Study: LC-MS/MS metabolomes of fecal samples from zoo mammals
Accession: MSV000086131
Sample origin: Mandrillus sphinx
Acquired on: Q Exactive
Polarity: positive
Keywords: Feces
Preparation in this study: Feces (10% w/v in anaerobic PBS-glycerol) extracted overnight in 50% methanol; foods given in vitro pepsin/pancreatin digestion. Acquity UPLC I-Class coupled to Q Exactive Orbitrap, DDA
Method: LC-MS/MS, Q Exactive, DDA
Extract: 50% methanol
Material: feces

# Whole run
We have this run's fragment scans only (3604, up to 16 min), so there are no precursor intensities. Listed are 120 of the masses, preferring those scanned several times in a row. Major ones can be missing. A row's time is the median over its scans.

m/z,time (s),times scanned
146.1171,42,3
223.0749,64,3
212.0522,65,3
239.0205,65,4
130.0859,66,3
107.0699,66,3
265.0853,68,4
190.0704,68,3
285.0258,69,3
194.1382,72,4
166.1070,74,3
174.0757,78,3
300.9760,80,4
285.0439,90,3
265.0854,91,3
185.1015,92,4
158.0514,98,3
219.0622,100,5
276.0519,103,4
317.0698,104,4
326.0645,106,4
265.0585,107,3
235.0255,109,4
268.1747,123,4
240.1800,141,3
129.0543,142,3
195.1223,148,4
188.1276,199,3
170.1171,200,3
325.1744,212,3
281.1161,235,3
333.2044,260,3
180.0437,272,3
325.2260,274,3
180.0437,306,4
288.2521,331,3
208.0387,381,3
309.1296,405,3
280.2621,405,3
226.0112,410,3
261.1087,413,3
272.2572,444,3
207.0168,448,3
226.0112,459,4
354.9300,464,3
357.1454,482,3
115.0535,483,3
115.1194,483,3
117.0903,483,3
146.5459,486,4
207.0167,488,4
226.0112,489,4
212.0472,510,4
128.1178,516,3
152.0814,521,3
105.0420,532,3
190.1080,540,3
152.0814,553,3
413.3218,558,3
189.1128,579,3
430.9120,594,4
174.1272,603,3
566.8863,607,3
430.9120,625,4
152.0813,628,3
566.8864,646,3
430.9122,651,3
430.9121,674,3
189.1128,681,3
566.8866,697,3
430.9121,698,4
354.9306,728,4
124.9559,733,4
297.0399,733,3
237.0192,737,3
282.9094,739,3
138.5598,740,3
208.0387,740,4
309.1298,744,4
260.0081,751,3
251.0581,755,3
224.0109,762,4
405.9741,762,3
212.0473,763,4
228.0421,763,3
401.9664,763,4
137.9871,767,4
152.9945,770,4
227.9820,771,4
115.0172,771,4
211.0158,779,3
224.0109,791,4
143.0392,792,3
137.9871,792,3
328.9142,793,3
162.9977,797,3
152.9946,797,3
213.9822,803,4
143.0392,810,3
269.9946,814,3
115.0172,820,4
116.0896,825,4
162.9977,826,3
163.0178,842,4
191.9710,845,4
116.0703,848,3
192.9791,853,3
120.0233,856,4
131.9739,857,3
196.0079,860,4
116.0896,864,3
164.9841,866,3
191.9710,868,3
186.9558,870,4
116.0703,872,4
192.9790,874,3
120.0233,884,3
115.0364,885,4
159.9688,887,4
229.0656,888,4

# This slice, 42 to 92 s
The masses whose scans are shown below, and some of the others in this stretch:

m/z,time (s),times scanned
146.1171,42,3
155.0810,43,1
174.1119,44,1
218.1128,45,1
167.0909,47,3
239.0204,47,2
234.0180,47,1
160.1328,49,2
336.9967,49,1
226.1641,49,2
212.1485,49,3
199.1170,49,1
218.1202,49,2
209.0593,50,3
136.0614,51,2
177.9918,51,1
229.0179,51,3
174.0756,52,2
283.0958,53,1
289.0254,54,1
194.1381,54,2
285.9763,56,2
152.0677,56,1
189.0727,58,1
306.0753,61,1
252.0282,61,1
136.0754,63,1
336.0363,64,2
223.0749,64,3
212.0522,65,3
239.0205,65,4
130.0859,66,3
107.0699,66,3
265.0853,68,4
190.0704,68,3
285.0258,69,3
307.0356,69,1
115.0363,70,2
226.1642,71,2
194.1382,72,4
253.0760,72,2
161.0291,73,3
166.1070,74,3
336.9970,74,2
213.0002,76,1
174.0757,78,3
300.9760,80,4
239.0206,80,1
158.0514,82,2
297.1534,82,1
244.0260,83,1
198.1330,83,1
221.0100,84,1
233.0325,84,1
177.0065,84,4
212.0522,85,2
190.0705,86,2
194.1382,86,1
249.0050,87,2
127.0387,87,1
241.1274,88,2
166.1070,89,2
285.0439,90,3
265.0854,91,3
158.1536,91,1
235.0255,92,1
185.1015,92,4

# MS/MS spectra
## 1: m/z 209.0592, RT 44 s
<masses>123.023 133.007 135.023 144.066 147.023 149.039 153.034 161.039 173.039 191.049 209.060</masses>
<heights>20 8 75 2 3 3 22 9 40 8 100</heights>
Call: Likely calcium adduct ion: CaC8H13N2O2+. A better scan would help confirm this.

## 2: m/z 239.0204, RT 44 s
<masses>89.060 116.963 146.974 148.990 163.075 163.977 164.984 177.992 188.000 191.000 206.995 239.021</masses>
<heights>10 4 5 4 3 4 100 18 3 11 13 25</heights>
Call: Likely iron adduct ion: FeC6H15O6+.

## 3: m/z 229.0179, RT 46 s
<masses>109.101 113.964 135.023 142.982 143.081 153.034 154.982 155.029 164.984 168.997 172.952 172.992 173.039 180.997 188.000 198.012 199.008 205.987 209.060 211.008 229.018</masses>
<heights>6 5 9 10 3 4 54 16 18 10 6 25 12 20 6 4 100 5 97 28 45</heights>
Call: Neutral losses: H2O to 211.008, CH2O to 199.008.

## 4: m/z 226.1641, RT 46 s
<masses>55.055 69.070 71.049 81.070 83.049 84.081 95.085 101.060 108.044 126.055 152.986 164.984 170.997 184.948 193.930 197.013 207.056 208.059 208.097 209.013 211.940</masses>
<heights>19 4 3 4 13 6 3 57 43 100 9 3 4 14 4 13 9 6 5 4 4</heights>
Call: Fragments with one fitting formula: 84.081 C5H10N+, 55.055 C4H7+.

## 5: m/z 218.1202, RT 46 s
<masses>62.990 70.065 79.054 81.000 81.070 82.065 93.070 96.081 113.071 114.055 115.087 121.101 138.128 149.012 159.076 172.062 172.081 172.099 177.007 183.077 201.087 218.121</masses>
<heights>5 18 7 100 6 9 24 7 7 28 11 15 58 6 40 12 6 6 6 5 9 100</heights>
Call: C10H20NO2S+; most likely C10H19NO2S as [M+H]+. No structure assigned.
Possible structures for C10H19NO2S [M+H]+ (probability):
0.46 9-methylsulfonylnonanenitrile, CS(=O)(=O)CCCCCCCCC#N
0.54 other

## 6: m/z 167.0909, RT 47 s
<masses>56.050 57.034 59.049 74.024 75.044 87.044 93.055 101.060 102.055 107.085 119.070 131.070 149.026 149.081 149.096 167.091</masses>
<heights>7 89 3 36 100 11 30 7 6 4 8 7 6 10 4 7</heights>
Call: Neutral losses: H2O to 149.081. Likely Diglycerol, OCC(O)COCC(O)CO (C6H14O5, [M+H]+).
Possible structures for C6H14O5 [M+H]+ (probability):
0.75 Diglycerol, OCC(O)COCC(O)CO
0.25 other

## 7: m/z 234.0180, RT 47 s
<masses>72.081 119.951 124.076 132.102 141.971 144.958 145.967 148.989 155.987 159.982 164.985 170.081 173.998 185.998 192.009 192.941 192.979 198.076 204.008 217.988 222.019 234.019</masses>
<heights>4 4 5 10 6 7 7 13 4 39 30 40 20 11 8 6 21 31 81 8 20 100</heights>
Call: Likely iron adduct ion: FeC7H14O5+.

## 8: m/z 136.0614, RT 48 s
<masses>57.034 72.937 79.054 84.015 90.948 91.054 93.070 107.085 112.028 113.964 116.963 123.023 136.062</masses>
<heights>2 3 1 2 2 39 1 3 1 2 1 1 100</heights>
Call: Best ion formula, uncertain: C5H6N5+.

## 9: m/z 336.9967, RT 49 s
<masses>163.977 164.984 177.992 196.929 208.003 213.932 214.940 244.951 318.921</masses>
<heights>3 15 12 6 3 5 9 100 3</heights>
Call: Reads as inorganic or metal-containing ion.

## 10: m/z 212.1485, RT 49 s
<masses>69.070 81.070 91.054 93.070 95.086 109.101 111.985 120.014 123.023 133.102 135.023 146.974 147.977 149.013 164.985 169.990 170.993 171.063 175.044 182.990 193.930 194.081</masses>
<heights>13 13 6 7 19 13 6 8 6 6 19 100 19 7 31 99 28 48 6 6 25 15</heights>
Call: Best ion formula, uncertain: C8H22NO5+. Another ion of the same compound would help confirm this. Some main peaks are unassigned, so the spectrum may be mixed.

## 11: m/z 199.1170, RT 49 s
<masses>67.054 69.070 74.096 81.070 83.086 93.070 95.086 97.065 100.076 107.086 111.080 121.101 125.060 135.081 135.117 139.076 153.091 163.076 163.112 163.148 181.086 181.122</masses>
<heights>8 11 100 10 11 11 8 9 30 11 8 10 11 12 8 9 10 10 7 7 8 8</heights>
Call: The ion is C7H19O6+. Another ion of the same compound would help confirm this. Some main peaks are unassigned, so the spectrum may be mixed.

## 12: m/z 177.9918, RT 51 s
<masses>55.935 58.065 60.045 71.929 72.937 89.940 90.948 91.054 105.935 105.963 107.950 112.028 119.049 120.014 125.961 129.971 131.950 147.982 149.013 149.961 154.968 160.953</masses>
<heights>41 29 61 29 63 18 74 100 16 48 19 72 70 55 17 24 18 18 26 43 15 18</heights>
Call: Reads as inorganic or metal-containing ion.

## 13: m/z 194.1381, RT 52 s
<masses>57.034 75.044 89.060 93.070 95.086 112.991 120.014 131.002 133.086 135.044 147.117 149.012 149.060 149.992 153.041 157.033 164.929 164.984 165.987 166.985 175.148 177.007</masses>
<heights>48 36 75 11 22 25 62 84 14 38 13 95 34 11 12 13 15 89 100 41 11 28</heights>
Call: Assigned ions: 89.060 C4H9O2+, 57.034 C3H5O+. Best ion formula, uncertain: C8H20NO4+. Some main peaks are unassigned, so the spectrum may be mixed.

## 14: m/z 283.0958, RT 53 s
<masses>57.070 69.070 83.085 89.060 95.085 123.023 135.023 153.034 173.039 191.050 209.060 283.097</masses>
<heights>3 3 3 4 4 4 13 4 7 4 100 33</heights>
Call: Candidate ion formulas, none certain: C17H15O4+ 0.67.

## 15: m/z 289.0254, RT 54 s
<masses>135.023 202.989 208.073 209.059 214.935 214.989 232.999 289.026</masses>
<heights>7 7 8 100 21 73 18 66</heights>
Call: Neutral losses: HPO3 to 209.059. Candidate ion formulas, none certain: C15H10ClO4+ 0.10.

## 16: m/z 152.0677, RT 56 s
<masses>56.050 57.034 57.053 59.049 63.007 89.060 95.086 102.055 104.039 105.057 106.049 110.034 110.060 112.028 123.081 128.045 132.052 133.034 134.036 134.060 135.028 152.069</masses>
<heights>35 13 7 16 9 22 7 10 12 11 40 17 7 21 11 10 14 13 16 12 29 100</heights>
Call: Best ion formula, uncertain: C6H11NNaO2+. Another ion of the same compound would help confirm this.

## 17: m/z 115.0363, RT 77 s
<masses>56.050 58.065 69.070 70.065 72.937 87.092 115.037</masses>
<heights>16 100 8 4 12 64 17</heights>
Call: Unknown.

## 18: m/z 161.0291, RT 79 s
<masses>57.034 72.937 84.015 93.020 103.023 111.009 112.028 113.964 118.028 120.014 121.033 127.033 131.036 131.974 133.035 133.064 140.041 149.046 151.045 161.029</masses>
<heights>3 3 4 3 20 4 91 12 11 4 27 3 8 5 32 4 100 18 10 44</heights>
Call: Likely magnesium adduct ion: MgC5H8NO2Na+.

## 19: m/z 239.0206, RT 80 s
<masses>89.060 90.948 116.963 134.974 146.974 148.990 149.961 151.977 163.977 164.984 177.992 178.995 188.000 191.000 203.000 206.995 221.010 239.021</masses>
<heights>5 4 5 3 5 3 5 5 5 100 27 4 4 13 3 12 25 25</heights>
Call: Likely iron adduct ion: FeC6H15O6+.

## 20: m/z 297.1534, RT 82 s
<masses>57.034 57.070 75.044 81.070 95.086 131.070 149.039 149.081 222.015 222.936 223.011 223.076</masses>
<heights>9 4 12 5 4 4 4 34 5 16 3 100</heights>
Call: Best ion formula, uncertain: C12H25O8+. A better scan would help confirm this. Some main peaks are unassigned, so the spectrum may be mixed.

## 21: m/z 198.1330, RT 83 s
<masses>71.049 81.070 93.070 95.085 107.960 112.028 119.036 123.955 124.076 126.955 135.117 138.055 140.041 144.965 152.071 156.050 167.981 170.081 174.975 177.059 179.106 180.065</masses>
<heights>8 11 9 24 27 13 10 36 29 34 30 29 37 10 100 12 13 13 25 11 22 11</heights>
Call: The ion is C7H20NO5+. A better scan would help confirm this. Some main peaks are unassigned, so the spectrum may be mixed.

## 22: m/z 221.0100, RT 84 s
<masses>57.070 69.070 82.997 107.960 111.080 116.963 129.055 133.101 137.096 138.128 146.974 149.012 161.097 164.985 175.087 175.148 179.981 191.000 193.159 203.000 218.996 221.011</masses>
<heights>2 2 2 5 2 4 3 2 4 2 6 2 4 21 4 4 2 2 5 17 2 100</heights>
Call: Likely iron adduct ion: FeC6H13O5+.

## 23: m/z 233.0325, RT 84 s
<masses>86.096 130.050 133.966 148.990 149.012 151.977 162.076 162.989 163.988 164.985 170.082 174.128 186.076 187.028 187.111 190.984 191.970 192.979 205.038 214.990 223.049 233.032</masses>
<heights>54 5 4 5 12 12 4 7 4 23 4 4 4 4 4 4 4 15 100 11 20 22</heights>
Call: Likely iron adduct ion: FeC5H13N4O3+.

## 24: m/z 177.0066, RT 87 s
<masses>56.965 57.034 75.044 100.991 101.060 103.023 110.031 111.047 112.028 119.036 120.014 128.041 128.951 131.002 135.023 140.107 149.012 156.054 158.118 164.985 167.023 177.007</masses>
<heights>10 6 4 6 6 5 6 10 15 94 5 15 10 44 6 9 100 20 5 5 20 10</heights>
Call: Reads as metal adduct ion. A better scan would help confirm this.

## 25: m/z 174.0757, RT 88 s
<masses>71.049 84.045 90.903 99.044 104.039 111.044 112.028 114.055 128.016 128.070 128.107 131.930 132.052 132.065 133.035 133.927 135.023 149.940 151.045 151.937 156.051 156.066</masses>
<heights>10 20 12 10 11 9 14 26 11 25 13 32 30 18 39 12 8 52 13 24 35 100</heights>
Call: Neutral losses: H2O to 156.066, C2H2O to 132.065, CH2O2 to 128.070, C2H4O2 to 114.055. Fragments: 156.066 C7H10NO3+, 132.065 C5H10NO3+, 128.070 C6H10NO2+, 114.055 C5H8NO2+, 84.045 C4H6NO+, 71.049 C4H7O+. C7H12NO4+; most likely C7H11NO4 as [M+H]+. No structure assigned.

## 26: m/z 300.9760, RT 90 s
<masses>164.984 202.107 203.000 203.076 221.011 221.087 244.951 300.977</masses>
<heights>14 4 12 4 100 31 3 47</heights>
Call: Neutral losses: HPO3 to 221.011, H3PO4 to 203.000.

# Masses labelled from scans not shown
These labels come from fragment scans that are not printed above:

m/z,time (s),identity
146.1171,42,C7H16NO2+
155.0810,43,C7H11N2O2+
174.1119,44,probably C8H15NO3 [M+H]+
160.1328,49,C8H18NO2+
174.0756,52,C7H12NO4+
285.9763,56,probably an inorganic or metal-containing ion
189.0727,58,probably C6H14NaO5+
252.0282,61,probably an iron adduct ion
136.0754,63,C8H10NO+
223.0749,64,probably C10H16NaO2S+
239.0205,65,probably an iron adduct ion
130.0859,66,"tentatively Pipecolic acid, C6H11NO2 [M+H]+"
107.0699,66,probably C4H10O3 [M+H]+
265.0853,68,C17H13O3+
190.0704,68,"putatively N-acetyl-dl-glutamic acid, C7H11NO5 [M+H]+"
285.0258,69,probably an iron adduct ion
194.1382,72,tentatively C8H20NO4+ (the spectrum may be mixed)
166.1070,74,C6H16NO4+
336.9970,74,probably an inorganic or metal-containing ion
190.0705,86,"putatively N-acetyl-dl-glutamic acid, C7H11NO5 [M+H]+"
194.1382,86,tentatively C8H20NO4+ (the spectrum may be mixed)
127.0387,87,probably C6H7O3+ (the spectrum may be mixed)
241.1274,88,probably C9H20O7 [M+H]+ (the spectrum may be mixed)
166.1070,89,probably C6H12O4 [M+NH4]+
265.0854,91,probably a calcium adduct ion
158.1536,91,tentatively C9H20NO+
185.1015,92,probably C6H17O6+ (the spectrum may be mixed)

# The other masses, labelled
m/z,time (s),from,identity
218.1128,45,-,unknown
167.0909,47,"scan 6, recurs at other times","likely Diglycerol, C6H14O5 [M+H]+ (perhaps background, or a peak's tail)"
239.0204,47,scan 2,probably an iron adduct ion
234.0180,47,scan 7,probably an iron adduct ion
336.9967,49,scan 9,probably an inorganic or metal-containing ion
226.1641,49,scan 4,unknown
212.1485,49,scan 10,tentatively C8H22NO5+ (the spectrum may be mixed)
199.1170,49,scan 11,probably C7H19O6+ (the spectrum may be mixed)
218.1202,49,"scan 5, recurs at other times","probably C10H19NO2S [M+H]+ (perhaps background, or a peak's tail)"
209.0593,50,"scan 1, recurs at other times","probably a calcium adduct ion (perhaps background, or a peak's tail)"
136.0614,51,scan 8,tentatively C5H6N5+
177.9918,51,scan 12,probably an inorganic or metal-containing ion
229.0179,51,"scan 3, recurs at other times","unknown (perhaps background, or a peak's tail)"
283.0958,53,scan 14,unknown
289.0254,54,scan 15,unknown
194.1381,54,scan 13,tentatively C8H20NO4+ (the spectrum may be mixed)
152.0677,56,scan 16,tentatively C6H11NNaO2+
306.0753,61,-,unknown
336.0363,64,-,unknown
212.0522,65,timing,probably [M+Na]+ of the molecule that gives 190.0704 (putatively N-acetyl-dl-glutamic acid)
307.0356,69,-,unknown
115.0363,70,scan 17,unknown
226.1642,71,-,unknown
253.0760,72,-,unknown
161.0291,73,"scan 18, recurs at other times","probably a magnesium adduct ion (perhaps background, or a peak's tail)"
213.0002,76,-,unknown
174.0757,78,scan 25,probably C7H11NO4 [M+H]+
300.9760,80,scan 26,unknown
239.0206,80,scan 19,probably an iron adduct ion
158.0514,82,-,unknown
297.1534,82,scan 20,tentatively C12H25O8+ (the spectrum may be mixed)
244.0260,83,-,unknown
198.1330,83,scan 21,probably C7H20NO5+ (the spectrum may be mixed)
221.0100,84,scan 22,probably an iron adduct ion
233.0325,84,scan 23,probably an iron adduct ion
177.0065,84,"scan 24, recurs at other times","probably a metal adduct ion (perhaps background, or a peak's tail)"
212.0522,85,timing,probably [M+Na]+ of the molecule that gives 190.0705 (putatively N-acetyl-dl-glutamic acid)
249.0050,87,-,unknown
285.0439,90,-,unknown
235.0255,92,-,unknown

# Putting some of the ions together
- At 68 s, 2 masses probably come from one molecule, putatively N-acetyl-dl-glutamic acid (C7H11NO5): 190.0704 [M+H]+ and 212.0522 [M+Na]+.
- At 86 s, 2 masses probably come from one molecule, putatively N-acetyl-dl-glutamic acid (C7H11NO5): 190.0705 [M+H]+ and 212.0522 [M+Na]+.